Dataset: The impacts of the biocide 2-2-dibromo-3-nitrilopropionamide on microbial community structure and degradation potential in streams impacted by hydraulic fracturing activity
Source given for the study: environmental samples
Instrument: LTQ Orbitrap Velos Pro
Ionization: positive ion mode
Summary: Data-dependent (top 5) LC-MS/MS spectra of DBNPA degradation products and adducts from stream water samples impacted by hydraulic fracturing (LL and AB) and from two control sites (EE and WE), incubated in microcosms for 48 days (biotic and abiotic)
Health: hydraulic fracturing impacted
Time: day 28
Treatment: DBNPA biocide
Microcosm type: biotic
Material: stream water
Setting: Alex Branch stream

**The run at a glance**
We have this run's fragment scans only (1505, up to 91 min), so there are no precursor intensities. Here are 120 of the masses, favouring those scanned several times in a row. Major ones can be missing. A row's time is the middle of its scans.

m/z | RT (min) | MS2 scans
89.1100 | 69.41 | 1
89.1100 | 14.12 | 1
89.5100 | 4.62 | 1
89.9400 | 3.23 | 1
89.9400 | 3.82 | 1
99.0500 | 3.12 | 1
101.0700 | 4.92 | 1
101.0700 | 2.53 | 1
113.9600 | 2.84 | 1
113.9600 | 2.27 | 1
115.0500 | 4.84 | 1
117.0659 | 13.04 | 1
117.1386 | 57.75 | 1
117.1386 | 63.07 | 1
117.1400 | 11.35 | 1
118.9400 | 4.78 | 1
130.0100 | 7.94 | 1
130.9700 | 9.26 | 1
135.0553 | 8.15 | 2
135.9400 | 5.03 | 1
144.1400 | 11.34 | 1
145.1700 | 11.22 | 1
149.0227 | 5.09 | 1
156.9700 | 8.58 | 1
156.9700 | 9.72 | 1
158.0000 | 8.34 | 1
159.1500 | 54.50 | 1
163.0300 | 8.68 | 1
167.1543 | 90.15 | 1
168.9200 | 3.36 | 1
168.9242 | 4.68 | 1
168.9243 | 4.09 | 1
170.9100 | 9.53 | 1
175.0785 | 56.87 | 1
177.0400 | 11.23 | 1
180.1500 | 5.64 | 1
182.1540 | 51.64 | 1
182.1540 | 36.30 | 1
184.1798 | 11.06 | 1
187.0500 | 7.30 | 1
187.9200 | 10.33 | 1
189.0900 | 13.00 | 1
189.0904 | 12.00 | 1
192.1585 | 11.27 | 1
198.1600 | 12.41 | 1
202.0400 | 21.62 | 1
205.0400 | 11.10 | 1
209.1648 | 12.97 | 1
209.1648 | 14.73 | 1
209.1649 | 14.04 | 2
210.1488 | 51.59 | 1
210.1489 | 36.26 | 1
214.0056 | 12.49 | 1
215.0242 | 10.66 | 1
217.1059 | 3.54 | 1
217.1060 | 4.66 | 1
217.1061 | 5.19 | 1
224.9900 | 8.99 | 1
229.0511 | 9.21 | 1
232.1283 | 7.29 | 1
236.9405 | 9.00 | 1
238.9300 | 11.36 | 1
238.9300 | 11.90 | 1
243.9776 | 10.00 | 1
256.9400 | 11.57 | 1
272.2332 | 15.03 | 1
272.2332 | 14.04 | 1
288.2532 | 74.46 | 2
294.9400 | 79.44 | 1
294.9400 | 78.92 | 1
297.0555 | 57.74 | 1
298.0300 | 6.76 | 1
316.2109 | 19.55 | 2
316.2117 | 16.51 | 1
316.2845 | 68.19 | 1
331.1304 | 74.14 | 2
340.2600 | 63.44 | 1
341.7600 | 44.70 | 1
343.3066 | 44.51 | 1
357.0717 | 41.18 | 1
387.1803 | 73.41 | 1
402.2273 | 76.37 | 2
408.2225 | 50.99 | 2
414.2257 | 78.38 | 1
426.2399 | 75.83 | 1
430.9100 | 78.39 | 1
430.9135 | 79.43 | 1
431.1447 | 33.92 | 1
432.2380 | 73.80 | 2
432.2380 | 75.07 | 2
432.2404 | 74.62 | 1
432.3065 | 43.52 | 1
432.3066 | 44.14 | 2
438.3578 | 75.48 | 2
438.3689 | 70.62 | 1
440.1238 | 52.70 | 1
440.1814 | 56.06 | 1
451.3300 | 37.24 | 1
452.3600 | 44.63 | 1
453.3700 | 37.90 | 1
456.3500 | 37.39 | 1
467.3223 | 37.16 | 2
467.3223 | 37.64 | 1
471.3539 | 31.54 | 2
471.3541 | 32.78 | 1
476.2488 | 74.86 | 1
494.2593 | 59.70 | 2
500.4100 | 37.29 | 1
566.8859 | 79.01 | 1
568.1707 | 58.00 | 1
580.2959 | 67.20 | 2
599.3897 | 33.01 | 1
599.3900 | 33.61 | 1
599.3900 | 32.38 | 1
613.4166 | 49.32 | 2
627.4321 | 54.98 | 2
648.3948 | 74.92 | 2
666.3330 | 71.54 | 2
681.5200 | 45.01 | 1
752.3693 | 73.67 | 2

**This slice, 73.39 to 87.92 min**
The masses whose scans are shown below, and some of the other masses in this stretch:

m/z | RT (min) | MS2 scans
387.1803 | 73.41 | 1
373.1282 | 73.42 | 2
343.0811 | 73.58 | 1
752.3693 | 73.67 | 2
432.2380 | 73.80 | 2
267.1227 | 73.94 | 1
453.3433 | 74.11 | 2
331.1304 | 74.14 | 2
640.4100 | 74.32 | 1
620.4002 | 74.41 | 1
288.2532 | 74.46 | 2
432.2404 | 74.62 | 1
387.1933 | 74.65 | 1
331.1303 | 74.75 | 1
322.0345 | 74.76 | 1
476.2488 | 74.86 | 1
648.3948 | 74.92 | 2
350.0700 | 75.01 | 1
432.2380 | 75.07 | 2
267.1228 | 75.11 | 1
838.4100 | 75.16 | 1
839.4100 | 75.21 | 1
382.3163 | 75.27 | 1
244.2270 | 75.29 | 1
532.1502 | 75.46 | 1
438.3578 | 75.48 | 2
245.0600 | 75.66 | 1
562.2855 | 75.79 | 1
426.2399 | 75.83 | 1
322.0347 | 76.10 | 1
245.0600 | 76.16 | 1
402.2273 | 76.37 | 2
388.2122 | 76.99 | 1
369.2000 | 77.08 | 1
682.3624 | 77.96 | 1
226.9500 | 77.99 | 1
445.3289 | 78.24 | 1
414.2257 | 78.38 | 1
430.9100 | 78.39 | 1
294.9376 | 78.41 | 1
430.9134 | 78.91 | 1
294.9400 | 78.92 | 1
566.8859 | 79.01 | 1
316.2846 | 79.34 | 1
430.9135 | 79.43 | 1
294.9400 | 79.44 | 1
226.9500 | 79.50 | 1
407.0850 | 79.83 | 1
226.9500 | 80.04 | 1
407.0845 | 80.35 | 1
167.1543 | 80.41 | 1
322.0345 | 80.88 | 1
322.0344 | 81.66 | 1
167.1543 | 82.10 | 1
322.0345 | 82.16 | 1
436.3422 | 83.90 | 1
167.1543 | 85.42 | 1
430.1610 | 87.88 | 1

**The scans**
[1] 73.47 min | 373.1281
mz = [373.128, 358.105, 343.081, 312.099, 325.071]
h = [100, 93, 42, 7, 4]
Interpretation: Ion C20H21O7+, likely [M+H]+ of C20H20O7; structure open. Confidence 0.73.
Assigned peaks:
- 325.071 C18H13O6+
- 343.081 C18H15O7+ (C2H6 lost)
- 358.105 C19H18O7+•
- 373.128 C20H21O7+ (precursor)
Possible structures for C20H20O7 [M+H]+ (probability):
- Quercetin Pentamethyl Ether, COc1cc(OC)c2c(=O)c(OC)c(-c3ccc(OC)c(OC)c3)oc2c1: 26%
- Tangeritin, COc1ccc(-c2cc(=O)c3c(OC)c(OC)c(OC)c(OC)c3o2)cc1: 4%
- 3,4',5,6,7-Pentamethoxyflavone, COc1ccc(-c2oc3cc(OC)c(OC)c(OC)c3c(=O)c2OC)cc1: 4%
- Auranetin, COc1ccc(-c2oc3c(OC)c(OC)c(OC)cc3c(=O)c2OC)cc1: 3%
- none of these: 63%

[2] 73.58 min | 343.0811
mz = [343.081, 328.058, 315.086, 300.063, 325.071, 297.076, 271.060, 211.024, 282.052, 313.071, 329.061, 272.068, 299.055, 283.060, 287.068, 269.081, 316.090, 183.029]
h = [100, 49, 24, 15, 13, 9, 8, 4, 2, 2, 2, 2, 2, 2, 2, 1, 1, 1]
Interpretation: Ion C18H15O7+, likely [M+H]+ of C18H14O7; structure open. Confidence 0.87.
Assigned peaks:
- 211.024 C9H7O6+
- 271.060 C15H11O5+ (C3H4O2 lost)
- 297.076 C17H13O5+ (CH2O2 lost)
- 300.063 C16H12O6+•
- 313.071 C17H13O6+ (CH2O lost)
- 315.086 C17H15O6+ (CO lost)
- 325.071 C18H13O6+ (H2O lost)
- 328.058 C17H12O7+•
- 343.081 C18H15O7+ (precursor)

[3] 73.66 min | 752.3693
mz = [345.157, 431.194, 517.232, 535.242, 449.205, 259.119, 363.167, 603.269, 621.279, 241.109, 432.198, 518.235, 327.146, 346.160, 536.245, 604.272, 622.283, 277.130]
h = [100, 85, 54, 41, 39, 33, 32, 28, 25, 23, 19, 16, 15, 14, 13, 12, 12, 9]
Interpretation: The ion is C34H58NO17+. Confidence 0.93.
Assigned peaks:
- 241.109 C12H17O5+
- 259.119 C12H19O6+
- 277.130 C12H21O7+
- 431.194 C20H31O10+
- 449.205 C20H33O11+
- 517.232 C24H37O12+
- 535.242 C24H39O13+

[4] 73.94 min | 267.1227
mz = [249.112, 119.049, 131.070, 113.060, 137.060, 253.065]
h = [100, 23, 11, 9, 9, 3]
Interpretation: Ion C14H19O5+, likely [M+H]+ of C14H18O5; structure open. Confidence 0.96. Likely class: Benzene and substituted derivatives.
Assigned peaks:
- 113.060 C6H9O2+
- 119.049 C8H7O+
- 131.070 C6H11O3+
- 137.060 C8H9O2+
- 249.112 C14H17O4+ (H2O lost)

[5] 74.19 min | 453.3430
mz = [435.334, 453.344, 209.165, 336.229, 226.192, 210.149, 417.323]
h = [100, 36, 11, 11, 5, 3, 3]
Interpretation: Tentatively O=C1CCCCC(=O)NCCCCCCNC(=O)CCCCC(=O)NCCCCCCN1 (C24H44N4O4, [M+H]+). Confidence 0.64.
Assigned peaks:
- 209.165 C12H21N2O+
- 226.192 C12H24N3O+
- 336.229 C18H30N3O3+
- 435.334 C24H43N4O3+ (H2O lost)
- 453.344 C24H45N4O4+ (precursor)
Possible structures for C24H44N4O4 [M+H]+ (probability):
- O=C1CCCCC(=O)NCCCCCCNC(=O)CCCCC(=O)NCCCCCCN1: 64%
- O=C1CCCCCNC(=O)CCCCCNC(=O)CCCCCNC(=O)CCCCCN1: 8%
- none of these: 28%

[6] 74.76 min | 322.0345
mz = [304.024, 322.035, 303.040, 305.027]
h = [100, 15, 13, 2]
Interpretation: Formula candidates: C12H13NNaO6S+ 0.09. Mass differences fit H2O to 304.024.

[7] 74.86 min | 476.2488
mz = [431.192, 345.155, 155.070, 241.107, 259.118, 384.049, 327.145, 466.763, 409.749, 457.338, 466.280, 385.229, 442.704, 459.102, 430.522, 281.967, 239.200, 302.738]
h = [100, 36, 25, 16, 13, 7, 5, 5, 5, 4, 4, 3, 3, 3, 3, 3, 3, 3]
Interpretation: Formula candidates: C22H38NO10+ 0.39. Mass differences fit C2H7N to 431.192.

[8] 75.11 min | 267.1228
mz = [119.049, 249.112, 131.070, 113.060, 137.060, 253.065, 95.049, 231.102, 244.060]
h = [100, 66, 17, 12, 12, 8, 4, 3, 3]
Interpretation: The ion is C14H19O5+. Confidence 0.98.
Assigned peaks:
- 95.049 C6H7O+
- 113.060 C6H9O2+
- 119.049 C8H7O+
- 131.070 C6H11O3+
- 137.060 C8H9O2+
- 249.112 C14H17O4+ (H2O lost)

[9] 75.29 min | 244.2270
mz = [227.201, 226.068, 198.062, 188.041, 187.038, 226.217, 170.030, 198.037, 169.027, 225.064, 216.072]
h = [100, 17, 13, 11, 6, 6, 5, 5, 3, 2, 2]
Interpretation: The ion is C14H30NO2+. Confidence 0.98.
Assigned peaks:
- 226.217 C14H28NO+ (H2O lost)
- 227.201 C14H27O2+ (NH3 lost)

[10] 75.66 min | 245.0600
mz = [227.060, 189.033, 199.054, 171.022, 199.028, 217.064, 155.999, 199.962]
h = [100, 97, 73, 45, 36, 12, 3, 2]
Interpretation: Mass differences fit CO to 217.064, CH2O2 to 199.054.

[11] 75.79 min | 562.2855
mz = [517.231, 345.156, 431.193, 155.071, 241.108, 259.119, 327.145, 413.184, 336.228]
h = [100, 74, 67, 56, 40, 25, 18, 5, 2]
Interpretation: Formula candidates: C26H44NO12+ 0.38. Mass differences fit C2H7N to 517.231. By mass alone: 155.071 C8H11O3+.

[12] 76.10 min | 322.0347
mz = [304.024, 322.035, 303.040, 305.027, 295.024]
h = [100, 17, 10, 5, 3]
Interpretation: Formula candidates: C15H13FNO2S2+ 0.51; C12H13NNaO6S+ 0.13. Top candidate: [M+H]+ of C15H12FNO2S2. Mass differences fit H2O to 304.024.

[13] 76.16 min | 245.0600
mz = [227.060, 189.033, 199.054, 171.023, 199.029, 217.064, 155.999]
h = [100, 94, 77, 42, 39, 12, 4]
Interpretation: Mass differences fit CO to 217.064, CH2O2 to 199.054.

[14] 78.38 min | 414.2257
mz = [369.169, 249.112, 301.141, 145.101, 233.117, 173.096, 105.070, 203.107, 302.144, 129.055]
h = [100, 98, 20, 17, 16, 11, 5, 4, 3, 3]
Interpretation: Formula candidates: C17H37NO8P+ 0.34. Mass differences fit C2H7N to 369.169. By mass alone: 145.101 C11H13+, 105.070 C8H9+.

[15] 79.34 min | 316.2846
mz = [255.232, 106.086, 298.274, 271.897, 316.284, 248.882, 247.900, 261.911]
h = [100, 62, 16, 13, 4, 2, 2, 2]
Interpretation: Tentatively N,N-bis(2-hydroxyethyl)tetradecanamide, CCCCCCCCCCCCCC(=O)N(CCO)CCO or a related isomer (C18H37NO3, [M+H]+). Confidence 0.52. Likely class: Fatty Acyls.
Assigned peaks:
- 106.086 C4H12NO2+
- 255.232 C16H31O2+ (C2H7NO lost)
- 298.274 C18H36NO2+ (H2O lost)
- 316.284 C18H38NO3+ (precursor)
Possible structures for C18H37NO3 [M+H]+ (probability):
- N,N-bis(2-hydroxyethyl)tetradecanamide, CCCCCCCCCCCCCC(=O)N(CCO)CCO: 42%
- none of these: 58%

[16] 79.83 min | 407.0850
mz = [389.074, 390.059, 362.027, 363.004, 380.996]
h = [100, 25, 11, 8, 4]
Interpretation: Formula candidates: C19H16N2NaO7+ 0.46; C21H15N2O7+ 0.16; C16H15N4O9+ 0.12. Mass differences fit NH3 to 390.059, H2O to 389.074, C2H7N to 362.027.

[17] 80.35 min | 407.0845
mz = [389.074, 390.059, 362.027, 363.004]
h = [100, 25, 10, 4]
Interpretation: Formula candidates: C19H16N2NaO7+ 0.44; C16H15N4O9+ 0.12; C21H15N2O7+ 0.12. Mass differences fit NH3 to 390.059, H2O to 389.074, C2H7N to 362.027.

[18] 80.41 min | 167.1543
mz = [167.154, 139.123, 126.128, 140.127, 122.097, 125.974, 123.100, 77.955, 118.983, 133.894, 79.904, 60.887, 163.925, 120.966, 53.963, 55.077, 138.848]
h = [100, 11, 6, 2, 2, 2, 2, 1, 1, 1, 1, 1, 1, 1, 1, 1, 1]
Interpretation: Tentative composition C10H19N2+. Confidence 0.69.
Assigned peaks:
- 122.097 C8H12N+ (C2H7N lost)
- 126.128 C8H16N+ (C2H3N lost)
- 139.123 C8H15N2+ (C2H4 lost)
- 167.154 C10H19N2+ (precursor)

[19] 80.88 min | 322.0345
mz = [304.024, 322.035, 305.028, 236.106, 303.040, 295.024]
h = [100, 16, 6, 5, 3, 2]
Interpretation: Formula candidates: C9H12N3O8S+ 0.17. Mass differences fit H2O to 304.024.

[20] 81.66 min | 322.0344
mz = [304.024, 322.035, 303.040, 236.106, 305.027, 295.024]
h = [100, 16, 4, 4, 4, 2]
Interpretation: Formula candidates: C9H12N3O8S+ 0.37. Mass differences fit H2O to 304.024.

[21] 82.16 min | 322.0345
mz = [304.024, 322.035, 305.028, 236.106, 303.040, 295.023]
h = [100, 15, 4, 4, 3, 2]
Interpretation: Formula candidates: C9H12N3O8S+ 0.15. Mass differences fit H2O to 304.024.

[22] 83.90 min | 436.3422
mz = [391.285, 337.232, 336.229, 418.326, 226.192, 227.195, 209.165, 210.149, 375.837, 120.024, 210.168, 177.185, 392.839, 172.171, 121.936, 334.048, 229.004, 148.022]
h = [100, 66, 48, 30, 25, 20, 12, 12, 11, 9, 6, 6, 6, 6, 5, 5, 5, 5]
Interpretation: Mass differences fit C2H7N to 391.285. By mass alone: 172.171 C10H22NO+.

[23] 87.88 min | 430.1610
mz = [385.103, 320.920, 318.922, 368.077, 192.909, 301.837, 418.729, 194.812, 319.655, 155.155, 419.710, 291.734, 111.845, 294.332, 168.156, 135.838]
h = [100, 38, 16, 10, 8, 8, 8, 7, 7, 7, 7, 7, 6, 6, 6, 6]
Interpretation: Mass differences fit C2H7N to 385.103. By mass alone: 155.155 C9H19N2+.

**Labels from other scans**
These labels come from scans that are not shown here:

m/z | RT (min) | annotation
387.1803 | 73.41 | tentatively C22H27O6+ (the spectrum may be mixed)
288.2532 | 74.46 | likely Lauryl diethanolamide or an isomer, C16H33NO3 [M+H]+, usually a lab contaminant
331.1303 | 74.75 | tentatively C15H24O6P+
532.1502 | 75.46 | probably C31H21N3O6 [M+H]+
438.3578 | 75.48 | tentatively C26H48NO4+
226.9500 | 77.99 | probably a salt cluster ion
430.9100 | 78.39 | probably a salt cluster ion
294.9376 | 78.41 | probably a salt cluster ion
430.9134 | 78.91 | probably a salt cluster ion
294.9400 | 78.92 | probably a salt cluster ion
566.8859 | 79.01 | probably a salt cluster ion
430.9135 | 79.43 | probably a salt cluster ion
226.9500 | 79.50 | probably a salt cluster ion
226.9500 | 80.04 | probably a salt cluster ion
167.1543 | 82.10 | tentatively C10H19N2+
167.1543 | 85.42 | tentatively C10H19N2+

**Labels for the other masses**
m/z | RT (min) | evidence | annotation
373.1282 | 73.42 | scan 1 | probably C20H20O7 [M+H]+
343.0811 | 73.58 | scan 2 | probably C18H14O7 [M+H]+
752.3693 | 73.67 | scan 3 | C34H58NO17+
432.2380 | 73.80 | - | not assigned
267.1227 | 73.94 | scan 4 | probably C14H18O5 [M+H]+
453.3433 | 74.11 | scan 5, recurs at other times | tentatively O=C1CCCCC(=O)NCCCCCCNC(=O)CCCCC(=O)NCCCCCCN1, C24H44N4O4 [M+H]+, usually a lab contaminant (perhaps background, or a peak's tail)
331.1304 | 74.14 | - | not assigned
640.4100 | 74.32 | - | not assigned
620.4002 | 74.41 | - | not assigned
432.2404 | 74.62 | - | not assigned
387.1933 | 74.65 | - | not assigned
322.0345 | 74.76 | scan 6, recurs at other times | not assigned (perhaps background, or a peak's tail)
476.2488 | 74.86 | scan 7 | not assigned
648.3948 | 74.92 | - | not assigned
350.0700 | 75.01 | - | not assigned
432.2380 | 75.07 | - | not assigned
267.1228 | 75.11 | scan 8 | C14H19O5+
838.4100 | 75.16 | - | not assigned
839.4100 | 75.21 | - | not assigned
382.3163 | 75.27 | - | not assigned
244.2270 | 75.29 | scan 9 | C14H30NO2+
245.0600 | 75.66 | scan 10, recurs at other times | not assigned (perhaps background, or a peak's tail)
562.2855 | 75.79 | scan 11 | not assigned
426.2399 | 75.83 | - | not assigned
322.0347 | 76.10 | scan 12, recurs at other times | not assigned (perhaps background, or a peak's tail)
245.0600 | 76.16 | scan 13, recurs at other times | not assigned (perhaps background, or a peak's tail)
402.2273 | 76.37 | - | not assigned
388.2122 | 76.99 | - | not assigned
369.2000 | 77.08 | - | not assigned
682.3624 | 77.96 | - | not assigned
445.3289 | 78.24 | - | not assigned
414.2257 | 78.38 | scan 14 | not assigned
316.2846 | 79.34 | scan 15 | tentatively N,N-bis(2-hydroxyethyl)tetradecanamide or an isomer, C18H37NO3 [M+H]+, usually a lab contaminant
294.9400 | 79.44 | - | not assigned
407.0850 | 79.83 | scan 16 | not assigned
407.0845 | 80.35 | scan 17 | not assigned
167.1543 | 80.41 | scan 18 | tentatively C10H19N2+
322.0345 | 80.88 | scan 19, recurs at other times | not assigned (perhaps background, or a peak's tail)
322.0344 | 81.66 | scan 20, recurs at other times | not assigned (perhaps background, or a peak's tail)
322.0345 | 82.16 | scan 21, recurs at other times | not assigned (perhaps background, or a peak's tail)
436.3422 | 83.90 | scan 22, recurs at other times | not assigned (perhaps background, or a peak's tail)
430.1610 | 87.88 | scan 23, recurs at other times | not assigned (perhaps background, or a peak's tail)